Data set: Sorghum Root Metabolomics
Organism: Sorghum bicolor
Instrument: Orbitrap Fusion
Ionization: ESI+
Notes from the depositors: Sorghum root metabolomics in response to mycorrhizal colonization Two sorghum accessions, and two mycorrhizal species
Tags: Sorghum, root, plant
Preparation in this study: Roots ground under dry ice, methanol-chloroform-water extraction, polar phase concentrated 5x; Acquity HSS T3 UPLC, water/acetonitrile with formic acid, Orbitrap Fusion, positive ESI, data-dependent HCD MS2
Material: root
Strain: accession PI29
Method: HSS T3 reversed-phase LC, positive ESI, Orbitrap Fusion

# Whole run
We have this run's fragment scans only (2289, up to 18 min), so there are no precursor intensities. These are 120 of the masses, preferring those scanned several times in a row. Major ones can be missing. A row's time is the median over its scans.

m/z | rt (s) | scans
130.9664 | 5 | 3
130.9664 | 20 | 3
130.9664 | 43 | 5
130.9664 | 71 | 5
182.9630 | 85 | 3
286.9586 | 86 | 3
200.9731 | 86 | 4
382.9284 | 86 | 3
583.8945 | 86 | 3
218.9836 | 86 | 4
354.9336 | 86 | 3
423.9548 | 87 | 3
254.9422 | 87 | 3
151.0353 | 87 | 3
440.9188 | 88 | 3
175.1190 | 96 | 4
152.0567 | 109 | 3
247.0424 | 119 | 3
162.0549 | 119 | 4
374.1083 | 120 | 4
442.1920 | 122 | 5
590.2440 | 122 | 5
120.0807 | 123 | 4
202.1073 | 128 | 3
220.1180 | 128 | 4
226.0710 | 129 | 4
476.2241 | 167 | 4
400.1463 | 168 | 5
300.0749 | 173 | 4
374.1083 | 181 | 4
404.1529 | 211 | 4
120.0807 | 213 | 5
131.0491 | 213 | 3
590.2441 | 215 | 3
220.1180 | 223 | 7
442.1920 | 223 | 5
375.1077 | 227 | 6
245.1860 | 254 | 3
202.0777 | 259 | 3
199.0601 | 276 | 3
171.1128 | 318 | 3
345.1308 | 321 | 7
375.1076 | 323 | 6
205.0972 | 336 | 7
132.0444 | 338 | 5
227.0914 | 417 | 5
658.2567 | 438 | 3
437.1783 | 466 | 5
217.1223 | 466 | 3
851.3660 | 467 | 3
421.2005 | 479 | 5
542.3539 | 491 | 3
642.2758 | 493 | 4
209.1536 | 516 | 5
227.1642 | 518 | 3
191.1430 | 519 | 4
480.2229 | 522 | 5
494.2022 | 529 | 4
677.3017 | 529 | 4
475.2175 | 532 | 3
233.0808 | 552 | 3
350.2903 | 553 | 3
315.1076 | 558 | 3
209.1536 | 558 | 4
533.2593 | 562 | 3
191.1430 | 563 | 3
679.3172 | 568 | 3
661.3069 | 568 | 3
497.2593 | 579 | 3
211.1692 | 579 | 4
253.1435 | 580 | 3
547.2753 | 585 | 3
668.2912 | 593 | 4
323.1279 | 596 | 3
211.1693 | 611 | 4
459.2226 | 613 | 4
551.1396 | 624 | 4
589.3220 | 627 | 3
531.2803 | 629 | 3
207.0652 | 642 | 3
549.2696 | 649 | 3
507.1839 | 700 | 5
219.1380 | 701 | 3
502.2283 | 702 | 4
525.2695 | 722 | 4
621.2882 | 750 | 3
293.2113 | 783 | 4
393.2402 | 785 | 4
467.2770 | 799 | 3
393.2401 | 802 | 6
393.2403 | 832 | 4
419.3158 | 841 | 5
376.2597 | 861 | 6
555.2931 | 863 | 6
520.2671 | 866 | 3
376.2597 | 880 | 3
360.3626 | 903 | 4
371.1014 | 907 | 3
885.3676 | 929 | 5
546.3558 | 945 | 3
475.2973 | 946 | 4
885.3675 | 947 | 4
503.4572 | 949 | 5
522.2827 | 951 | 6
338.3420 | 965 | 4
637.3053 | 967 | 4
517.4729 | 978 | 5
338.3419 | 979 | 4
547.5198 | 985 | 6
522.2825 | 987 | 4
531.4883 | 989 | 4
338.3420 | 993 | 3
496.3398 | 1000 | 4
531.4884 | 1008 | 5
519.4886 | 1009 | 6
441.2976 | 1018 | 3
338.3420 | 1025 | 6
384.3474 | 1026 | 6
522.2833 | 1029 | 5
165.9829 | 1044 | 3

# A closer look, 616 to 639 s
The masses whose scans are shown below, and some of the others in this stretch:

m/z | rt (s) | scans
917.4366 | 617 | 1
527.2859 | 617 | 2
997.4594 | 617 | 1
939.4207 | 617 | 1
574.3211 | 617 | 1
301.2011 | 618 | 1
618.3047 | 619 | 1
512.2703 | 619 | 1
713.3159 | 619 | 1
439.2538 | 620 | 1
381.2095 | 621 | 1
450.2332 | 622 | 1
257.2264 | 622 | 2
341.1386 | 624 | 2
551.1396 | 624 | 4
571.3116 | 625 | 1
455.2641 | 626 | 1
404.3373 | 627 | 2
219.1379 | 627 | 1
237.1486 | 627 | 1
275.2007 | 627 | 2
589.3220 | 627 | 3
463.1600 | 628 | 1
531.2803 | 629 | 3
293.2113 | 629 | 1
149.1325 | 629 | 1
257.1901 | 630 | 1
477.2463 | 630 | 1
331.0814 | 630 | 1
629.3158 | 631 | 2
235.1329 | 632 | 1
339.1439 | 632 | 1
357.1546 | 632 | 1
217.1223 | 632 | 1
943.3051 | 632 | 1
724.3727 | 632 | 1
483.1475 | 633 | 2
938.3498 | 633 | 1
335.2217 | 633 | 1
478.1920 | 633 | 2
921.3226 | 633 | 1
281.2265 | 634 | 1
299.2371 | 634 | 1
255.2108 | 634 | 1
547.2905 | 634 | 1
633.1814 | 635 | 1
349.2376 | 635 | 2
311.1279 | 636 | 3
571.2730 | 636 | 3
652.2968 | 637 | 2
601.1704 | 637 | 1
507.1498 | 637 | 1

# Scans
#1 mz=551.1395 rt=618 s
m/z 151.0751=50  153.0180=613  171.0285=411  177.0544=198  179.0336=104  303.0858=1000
Ion C25H27O14+, likely [M+H]+ of C25H26O14; structure open. Confidence 0.99. Class: Flavonoids.
Peak assignments: 151.0751 C9H11O2+; 153.0180 C7H5O4+; 171.0285 C7H7O5+; 177.0544 C10H9O3+; 179.0336 C9H7O4+; 303.0858 C16H15O6+
Candidates for C25H26O14 [M+H]+, with the chance of each: 19% COc1ccc(C2CC(=O)c3c(O)cc(OC4OC(COC(=O)CC(=O)O)C(O)C(O)C4O)cc3O2)cc1O (in silico); 81% not listed

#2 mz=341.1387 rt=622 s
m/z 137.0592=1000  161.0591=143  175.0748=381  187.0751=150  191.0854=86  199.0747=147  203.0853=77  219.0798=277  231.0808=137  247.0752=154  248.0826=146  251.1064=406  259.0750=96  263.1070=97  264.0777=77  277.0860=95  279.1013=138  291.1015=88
The ion is C20H21O5+. Confidence 1.00.
Peak assignments: 137.0592 C8H9O2+; 161.0591 C10H9O2+; 175.0748 C11H11O2+; 187.0751 C12H11O2+; 191.0854 C15H11+; 199.0747 C13H11O2+; 203.0853 C16H11+; 219.0798 C16H11O+; 247.0752 C17H11O2+; 248.0826 C17H12O2+•; 251.1064 C17H15O2+; 259.0750 C18H11O2+; 277.0860 C18H13O3+; 279.1013 C18H15O3+; 291.1015 C19H15O3+

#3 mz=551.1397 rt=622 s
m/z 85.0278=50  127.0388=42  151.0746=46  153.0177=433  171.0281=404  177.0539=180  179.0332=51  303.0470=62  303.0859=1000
Ion C25H27O14+, likely [M+H]+ of C25H26O14; structure open. Confidence 0.99. Class: Flavonoids.
Peak assignments: 85.0278 C4H5O2+; 127.0388 C6H7O3+; 151.0746 C9H11O2+; 153.0177 C7H5O4+; 171.0281 C7H7O5+; 177.0539 C10H9O3+; 179.0332 C9H7O4+; 303.0859 C16H15O6+
Candidates for C25H26O14 [M+H]+, with the chance of each: 19% COc1ccc(C2CC(=O)c3c(O)cc(OC4OC(COC(=O)CC(=O)O)C(O)C(O)C4O)cc3O2)cc1O (in silico); 81% not listed

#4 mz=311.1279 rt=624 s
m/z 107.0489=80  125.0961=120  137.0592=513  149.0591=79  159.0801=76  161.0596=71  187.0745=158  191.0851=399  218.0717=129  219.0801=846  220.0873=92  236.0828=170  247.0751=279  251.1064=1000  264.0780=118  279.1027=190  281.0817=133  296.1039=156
The ion is C19H19O4+. Confidence 1.00.
Peak assignments: 107.0489 C7H7O+; 125.0961 C8H13O+; 137.0592 C8H9O2+; 149.0591 C9H9O2+; 159.0801 C11H11O+; 161.0596 C10H9O2+; 187.0745 C12H11O2+; 191.0851 C15H11+; 218.0717 C16H10O+•; 219.0801 C16H11O+; 236.0828 C16H12O2+•; 247.0751 C17H11O2+; 251.1064 C17H15O2+; 264.0780 C17H12O3+•; 296.1039 C18H16O4+•

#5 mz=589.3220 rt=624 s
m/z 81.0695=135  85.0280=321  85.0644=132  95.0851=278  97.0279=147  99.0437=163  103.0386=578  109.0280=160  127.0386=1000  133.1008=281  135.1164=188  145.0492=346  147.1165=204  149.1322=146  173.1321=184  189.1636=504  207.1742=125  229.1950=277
The ion is C29H49O12+. Confidence 0.97.
Peak assignments: 81.0695 C6H9+; 85.0280 C4H5O2+; 85.0644 C5H9O+; 95.0851 C7H11+; 97.0279 C5H5O2+; 99.0437 C5H7O2+; 103.0386 C4H7O3+; 109.0280 C6H5O2+; 127.0386 C6H7O3+; 133.1008 C10H13+; 135.1164 C10H15+; 145.0492 C6H9O4+; 147.1165 C11H15+; 149.1322 C11H17+; 173.1321 C13H17+; 189.1636 C14H21+; 207.1742 C14H23O+; 229.1950 C17H25+

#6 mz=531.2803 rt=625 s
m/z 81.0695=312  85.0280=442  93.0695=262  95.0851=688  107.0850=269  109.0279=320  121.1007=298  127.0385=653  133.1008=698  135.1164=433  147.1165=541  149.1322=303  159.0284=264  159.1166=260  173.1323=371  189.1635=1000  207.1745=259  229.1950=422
The ion is C26H43O11+. Confidence 0.92.
Peak assignments: 81.0695 C6H9+; 85.0280 C4H5O2+; 93.0695 C7H9+; 95.0851 C7H11+; 107.0850 C8H11+; 109.0279 C6H5O2+; 121.1007 C9H13+; 127.0385 C6H7O3+; 133.1008 C10H13+; 135.1164 C10H15+; 147.1165 C11H15+; 149.1322 C11H17+; 159.0284 C6H7O5+; 159.1166 C12H15+; 173.1323 C13H17+; 189.1635 C14H21+; 207.1745 C14H23O+; 229.1950 C17H25+

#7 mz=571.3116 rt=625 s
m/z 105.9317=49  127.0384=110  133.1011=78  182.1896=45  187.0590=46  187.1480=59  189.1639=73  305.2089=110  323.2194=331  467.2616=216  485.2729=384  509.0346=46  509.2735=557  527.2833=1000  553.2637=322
The ion is C29H47O11+. This ion alone may not settle the call. Confidence 0.91.
Peak assignments: 127.0384 C6H7O3+; 133.1011 C10H13+; 187.0590 C8H11O5+; 187.1480 C14H19+; 189.1639 C14H21+; 467.2616 C25H39O8+; 485.2729 C25H41O9+; 509.2735 C27H41O9+; 527.2833 C27H43O10+

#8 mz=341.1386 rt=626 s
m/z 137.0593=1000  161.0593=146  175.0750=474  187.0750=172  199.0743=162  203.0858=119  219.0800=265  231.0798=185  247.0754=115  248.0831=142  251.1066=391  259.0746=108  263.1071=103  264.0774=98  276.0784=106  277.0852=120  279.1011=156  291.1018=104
The ion is C20H21O5+. Confidence 1.00.
Peak assignments: 137.0593 C8H9O2+; 161.0593 C10H9O2+; 175.0750 C11H11O2+; 187.0750 C12H11O2+; 199.0743 C13H11O2+; 203.0858 C16H11+; 219.0800 C16H11O+; 231.0798 C17H11O+; 247.0754 C17H11O2+; 248.0831 C17H12O2+•; 251.1066 C17H15O2+; 259.0746 C18H11O2+; 277.0852 C18H13O3+; 279.1011 C18H15O3+
Candidates for C20H22O6 [M+H-H2O]+, with the chance of each: 9% Dehydrodiconiferyl alcohol, COc1cc(C2Oc3c(OC)cc(C=CCO)cc3C2CO)ccc1O; 3% COc1cc(C2Oc3cc(C=CCO)cc(OC)c3C2CO)ccc1O; 88% not listed

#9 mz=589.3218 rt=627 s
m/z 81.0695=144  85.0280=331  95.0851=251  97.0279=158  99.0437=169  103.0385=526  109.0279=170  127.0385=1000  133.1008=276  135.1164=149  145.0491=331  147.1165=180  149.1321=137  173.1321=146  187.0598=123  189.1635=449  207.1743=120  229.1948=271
The ion is C29H49O12+. Confidence 0.97.
Peak assignments: 81.0695 C6H9+; 85.0280 C4H5O2+; 95.0851 C7H11+; 97.0279 C5H5O2+; 99.0437 C5H7O2+; 103.0385 C4H7O3+; 109.0279 C6H5O2+; 127.0385 C6H7O3+; 133.1008 C10H13+; 135.1164 C10H15+; 145.0491 C6H9O4+; 147.1165 C11H15+; 149.1321 C11H17+; 173.1321 C13H17+; 187.0598 C8H11O5+; 189.1635 C14H21+; 207.1743 C14H23O+; 229.1948 C17H25+

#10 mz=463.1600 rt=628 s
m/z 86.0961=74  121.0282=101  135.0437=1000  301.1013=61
Tentative composition C23H27O10+. Confidence 0.83.
Peak assignments: 121.0282 C7H5O2+; 135.0437 C8H7O2+

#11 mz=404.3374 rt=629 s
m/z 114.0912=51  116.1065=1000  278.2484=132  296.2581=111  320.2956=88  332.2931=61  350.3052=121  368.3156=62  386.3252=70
Ion C22H46NO5+, likely [M+H]+ of C22H45NO5; structure open. Confidence 0.80.
Peak assignments: 114.0912 C6H12NO+; 116.1065 C6H14NO+; 332.2931 C22H38NO+; 350.3052 C22H40NO2+; 368.3156 C22H42NO3+; 386.3252 C22H44NO4+

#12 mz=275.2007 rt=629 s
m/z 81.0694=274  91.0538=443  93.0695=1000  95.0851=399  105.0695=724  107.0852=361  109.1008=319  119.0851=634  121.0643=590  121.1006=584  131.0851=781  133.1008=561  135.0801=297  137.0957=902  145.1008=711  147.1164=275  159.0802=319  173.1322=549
The ion is C18H27O2+. Confidence 1.00.
Peak assignments: 81.0694 C6H9+; 91.0538 C7H7+; 93.0695 C7H9+; 95.0851 C7H11+; 105.0695 C8H9+; 107.0852 C8H11+; 109.1008 C8H13+; 119.0851 C9H11+; 121.0643 C8H9O+; 121.1006 C9H13+; 131.0851 C10H11+; 133.1008 C10H13+; 135.0801 C9H11O+; 137.0957 C9H13O+; 145.1008 C11H13+; 147.1164 C11H15+; 159.0802 C11H11O+; 173.1322 C13H17+

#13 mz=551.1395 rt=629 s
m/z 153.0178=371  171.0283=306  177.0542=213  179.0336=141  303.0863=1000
Ion C25H27O14+, likely [M+H]+ of C25H26O14; structure open. Confidence 0.99. Class: Flavonoids.
Peak assignments: 153.0178 C7H5O4+; 171.0283 C7H7O5+; 177.0542 C10H9O3+; 179.0336 C9H7O4+; 303.0863 C16H15O6+
Candidates for C25H26O14 [M+H]+, with the chance of each: 19% COc1ccc(C2CC(=O)c3c(O)cc(OC4OC(COC(=O)CC(=O)O)C(O)C(O)C4O)cc3O2)cc1O (in silico); 81% not listed

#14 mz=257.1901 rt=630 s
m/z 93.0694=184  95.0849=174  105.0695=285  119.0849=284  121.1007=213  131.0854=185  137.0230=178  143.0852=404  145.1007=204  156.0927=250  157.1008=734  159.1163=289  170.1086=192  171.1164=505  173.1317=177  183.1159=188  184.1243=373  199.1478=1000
The ion is C18H25O+. Confidence 1.00.
Peak assignments: 93.0694 C7H9+; 95.0849 C7H11+; 105.0695 C8H9+; 119.0849 C9H11+; 121.1007 C9H13+; 131.0854 C10H11+; 143.0852 C11H11+; 145.1007 C11H13+; 156.0927 C12H12+•; 157.1008 C12H13+; 159.1163 C12H15+; 170.1086 C13H14+•; 171.1164 C13H15+; 173.1317 C13H17+; 183.1159 C14H15+; 184.1243 C14H16+•; 199.1478 C15H19+

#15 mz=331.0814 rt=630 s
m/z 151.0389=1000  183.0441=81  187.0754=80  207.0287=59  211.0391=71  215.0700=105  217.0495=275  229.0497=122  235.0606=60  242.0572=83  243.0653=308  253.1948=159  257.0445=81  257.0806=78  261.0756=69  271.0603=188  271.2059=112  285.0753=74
The ion is C17H15O7+. Confidence 1.00.
Peak assignments: 151.0389 C8H7O3+; 183.0441 C12H7O2+; 187.0754 C12H11O2+; 207.0287 C10H7O5+; 211.0391 C13H7O3+; 215.0700 C13H11O3+; 217.0495 C12H9O4+; 229.0497 C13H9O4+; 243.0653 C14H11O4+; 257.0445 C14H9O5+; 257.0806 C15H13O4+; 261.0756 C14H13O5+; 285.0753 C16H13O5+

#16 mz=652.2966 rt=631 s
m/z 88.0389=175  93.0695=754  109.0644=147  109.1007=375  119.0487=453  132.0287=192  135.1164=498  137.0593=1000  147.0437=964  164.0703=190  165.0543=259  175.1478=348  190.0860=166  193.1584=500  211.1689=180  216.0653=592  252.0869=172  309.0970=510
The ion is C32H46NO13+. Confidence 0.92.
Peak assignments: 88.0389 C3H6NO2+; 93.0695 C7H9+; 109.0644 C7H9O+; 109.1007 C8H13+; 119.0487 C8H7O+; 132.0287 C4H6NO4+; 135.1164 C10H15+; 137.0593 C8H9O2+; 147.0437 C9H7O2+; 164.0703 C9H10NO2+; 165.0543 C9H9O3+; 175.1478 C13H19+; 190.0860 C11H12NO2+; 193.1584 C13H21O+; 211.1689 C13H23O2+; 216.0653 C12H10NO3+

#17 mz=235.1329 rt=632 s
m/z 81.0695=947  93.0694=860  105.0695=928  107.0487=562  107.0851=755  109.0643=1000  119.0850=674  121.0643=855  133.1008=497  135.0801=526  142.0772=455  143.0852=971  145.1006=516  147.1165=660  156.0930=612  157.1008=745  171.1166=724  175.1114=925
The ion is C14H19O3+. Confidence 1.00.
Peak assignments: 81.0695 C6H9+; 93.0694 C7H9+; 105.0695 C8H9+; 107.0487 C7H7O+; 107.0851 C8H11+; 109.0643 C7H9O+; 119.0850 C9H11+; 121.0643 C8H9O+; 133.1008 C10H13+; 135.0801 C9H11O+; 142.0772 C11H10+•; 143.0852 C11H11+; 145.1006 C11H13+; 147.1165 C11H15+; 156.0930 C12H12+•; 157.1008 C12H13+; 171.1166 C13H15+; 175.1114 C12H15O+

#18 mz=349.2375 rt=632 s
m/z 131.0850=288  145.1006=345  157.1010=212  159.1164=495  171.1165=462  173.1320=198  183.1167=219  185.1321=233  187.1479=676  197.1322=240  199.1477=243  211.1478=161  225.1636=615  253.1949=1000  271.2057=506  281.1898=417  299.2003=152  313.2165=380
The ion is C21H33O4+. Confidence 1.00.
Peak assignments: 131.0850 C10H11+; 145.1006 C11H13+; 157.1010 C12H13+; 159.1164 C12H15+; 171.1165 C13H15+; 173.1320 C13H17+; 183.1167 C14H15+; 185.1321 C14H17+; 187.1479 C14H19+; 199.1477 C15H19+; 253.1949 C19H25+; 271.2057 C19H27O+; 281.1898 C20H25O+; 299.2003 C20H27O2+

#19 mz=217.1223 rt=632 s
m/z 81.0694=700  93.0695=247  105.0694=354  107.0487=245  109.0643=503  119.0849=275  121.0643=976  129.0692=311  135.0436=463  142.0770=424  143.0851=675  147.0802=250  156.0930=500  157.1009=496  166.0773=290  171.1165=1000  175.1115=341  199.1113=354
The ion is C14H17O2+. Confidence 0.99.
Peak assignments: 81.0694 C6H9+; 93.0695 C7H9+; 105.0694 C8H9+; 107.0487 C7H7O+; 109.0643 C7H9O+; 119.0849 C9H11+; 121.0643 C8H9O+; 129.0692 C10H9+; 135.0436 C8H7O2+; 142.0770 C11H10+•; 143.0851 C11H11+; 147.0802 C10H11O+; 156.0930 C12H12+•; 157.1009 C12H13+; 166.0773 C13H10+•; 171.1165 C13H15+; 175.1115 C12H15O+; 199.1113 C14H15O+

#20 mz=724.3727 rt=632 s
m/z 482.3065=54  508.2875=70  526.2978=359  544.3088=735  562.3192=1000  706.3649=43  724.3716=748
Losses from the precursor: C6H10O5 to 562.3192. Ranked ion formulas (unconfirmed): C31H59NNaO16+, score 0.44. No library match.

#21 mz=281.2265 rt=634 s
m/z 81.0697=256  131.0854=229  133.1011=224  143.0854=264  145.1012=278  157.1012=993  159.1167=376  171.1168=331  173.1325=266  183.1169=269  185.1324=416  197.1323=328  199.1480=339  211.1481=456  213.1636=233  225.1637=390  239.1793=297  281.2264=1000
The ion is C21H29+. Confidence 1.00.
Peak assignments: 81.0697 C6H9+; 131.0854 C10H11+; 133.1011 C10H13+; 143.0854 C11H11+; 145.1012 C11H13+; 157.1012 C12H13+; 159.1167 C12H15+; 171.1168 C13H15+; 173.1325 C13H17+; 183.1169 C14H15+; 185.1324 C14H17+; 197.1323 C15H17+; 199.1480 C15H19+; 211.1481 C16H19+; 213.1636 C16H21+; 225.1637 C17H21+; 239.1793 C18H23+; 281.2264 C21H29+ precursor

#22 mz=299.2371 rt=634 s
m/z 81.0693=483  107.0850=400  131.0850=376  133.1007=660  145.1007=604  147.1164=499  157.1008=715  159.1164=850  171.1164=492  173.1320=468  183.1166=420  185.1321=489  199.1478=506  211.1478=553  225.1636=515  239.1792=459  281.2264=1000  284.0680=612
The ion is C21H31O+. Confidence 1.00. Class: Steroids and steroid derivatives.
Peak assignments: 81.0693 C6H9+; 107.0850 C8H11+; 131.0850 C10H11+; 133.1007 C10H13+; 145.1007 C11H13+; 147.1164 C11H15+; 157.1008 C12H13+; 159.1164 C12H15+; 171.1164 C13H15+; 173.1320 C13H17+; 183.1166 C14H15+; 185.1321 C14H17+; 199.1478 C15H19+; 211.1478 C16H19+; 225.1636 C17H21+; 239.1792 C18H23+; 281.2264 C21H29+

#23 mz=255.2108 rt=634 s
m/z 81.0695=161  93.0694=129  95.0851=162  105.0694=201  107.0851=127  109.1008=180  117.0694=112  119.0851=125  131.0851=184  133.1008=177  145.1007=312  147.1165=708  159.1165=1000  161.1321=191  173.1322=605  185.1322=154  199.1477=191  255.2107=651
The ion is C19H27+. Confidence 1.00. Class: Steroids and steroid derivatives.
Peak assignments: 81.0695 C6H9+; 93.0694 C7H9+; 95.0851 C7H11+; 105.0694 C8H9+; 107.0851 C8H11+; 109.1008 C8H13+; 117.0694 C9H9+; 119.0851 C9H11+; 131.0851 C10H11+; 133.1008 C10H13+; 145.1007 C11H13+; 147.1165 C11H15+; 159.1165 C12H15+; 161.1321 C12H17+; 173.1322 C13H17+; 185.1322 C14H17+; 199.1477 C15H19+; 255.2107 C19H27+ precursor

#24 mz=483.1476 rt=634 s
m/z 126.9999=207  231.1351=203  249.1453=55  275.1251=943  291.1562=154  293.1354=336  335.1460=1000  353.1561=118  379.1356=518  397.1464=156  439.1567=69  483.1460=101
Ion C20H28NaO12+, likely [M+Na]+ of C20H28O12; structure open. Confidence 0.98.
Peak assignments: 126.9999 C3H4NaO4+; 231.1351 C13H20NaO2+; 249.1453 C13H22NaO3+; 275.1251 C14H20NaO4+; 291.1562 C15H24NaO4+; 293.1354 C14H22NaO5+; 335.1460 C16H24NaO6+; 353.1561 C16H26NaO7+; 379.1356 C17H24NaO8+; 397.1464 C17H26NaO9+; 439.1567 C19H28NaO10+; 483.1460 C20H28NaO12+ precursor

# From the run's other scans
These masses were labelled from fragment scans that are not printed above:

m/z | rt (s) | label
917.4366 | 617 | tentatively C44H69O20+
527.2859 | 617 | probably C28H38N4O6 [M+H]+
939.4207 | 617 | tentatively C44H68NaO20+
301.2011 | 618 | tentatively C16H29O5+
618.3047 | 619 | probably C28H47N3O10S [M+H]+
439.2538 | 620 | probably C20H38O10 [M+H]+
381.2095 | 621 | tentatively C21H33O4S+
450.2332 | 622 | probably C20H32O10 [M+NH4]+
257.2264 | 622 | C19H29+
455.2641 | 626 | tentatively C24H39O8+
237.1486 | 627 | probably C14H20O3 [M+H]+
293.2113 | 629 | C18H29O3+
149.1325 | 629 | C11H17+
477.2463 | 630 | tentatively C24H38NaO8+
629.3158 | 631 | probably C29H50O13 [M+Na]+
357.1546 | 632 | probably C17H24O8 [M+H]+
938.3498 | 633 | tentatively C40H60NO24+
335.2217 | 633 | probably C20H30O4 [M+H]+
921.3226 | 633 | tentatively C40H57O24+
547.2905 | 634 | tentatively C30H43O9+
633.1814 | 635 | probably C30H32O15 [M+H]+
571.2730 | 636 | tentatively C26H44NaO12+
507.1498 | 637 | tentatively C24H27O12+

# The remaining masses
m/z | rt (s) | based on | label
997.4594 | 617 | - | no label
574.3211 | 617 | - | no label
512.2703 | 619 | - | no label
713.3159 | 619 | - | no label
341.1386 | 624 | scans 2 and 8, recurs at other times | C20H21O5+ (perhaps background, or a peak's tail)
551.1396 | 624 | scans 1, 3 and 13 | probably C25H26O14 [M+H]+
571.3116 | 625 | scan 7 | probably C29H47O11+
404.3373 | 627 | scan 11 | probably C22H45NO5 [M+H]+
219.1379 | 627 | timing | probably [M+H-H2O]+ of the molecule that gives 237.1486 (C14H20O3)
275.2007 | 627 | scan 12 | C18H27O2+
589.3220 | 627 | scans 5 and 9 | C29H49O12+
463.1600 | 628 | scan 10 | tentatively C23H27O10+
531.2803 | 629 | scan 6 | C26H43O11+
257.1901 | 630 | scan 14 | C18H25O+
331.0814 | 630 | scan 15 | C17H15O7+
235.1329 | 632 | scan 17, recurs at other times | C14H19O3+ (perhaps background, or a peak's tail)
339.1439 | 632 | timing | probably [M+H-H2O]+ of the molecule that gives 357.1546 (C17H24O8)
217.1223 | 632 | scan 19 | C14H17O2+
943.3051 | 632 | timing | probably [2M+Na]+ of the molecule that gives 483.1475 (C20H28O12)
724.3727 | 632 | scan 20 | no label
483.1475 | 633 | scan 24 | probably C20H28O12 [M+Na]+
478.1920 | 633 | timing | probably [M+NH4]+ of the molecule that gives 483.1475 (C20H28O12)
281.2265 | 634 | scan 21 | C21H29+
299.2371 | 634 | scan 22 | C21H31O+
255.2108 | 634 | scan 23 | C19H27+
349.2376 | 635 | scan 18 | C21H33O4+
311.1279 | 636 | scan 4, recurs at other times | C19H19O4+ (perhaps background, or a peak's tail)
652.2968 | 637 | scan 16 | C32H46NO13+
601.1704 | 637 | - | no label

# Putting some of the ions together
- At 627 s, 2 masses probably come from one molecule, C14H20O3: 237.1486 [M+H]+ and 219.1379 [M+H-H2O]+.
- At 632 s, 2 masses probably come from one molecule, C17H24O8: 357.1546 [M+H]+ and 339.1439 [M+H-H2O]+.
- At 633 s, 3 masses probably come from one molecule, C20H28O12: 483.1475 [M+Na]+, 478.1920 [M+NH4]+ and 943.3051 [2M+Na]+.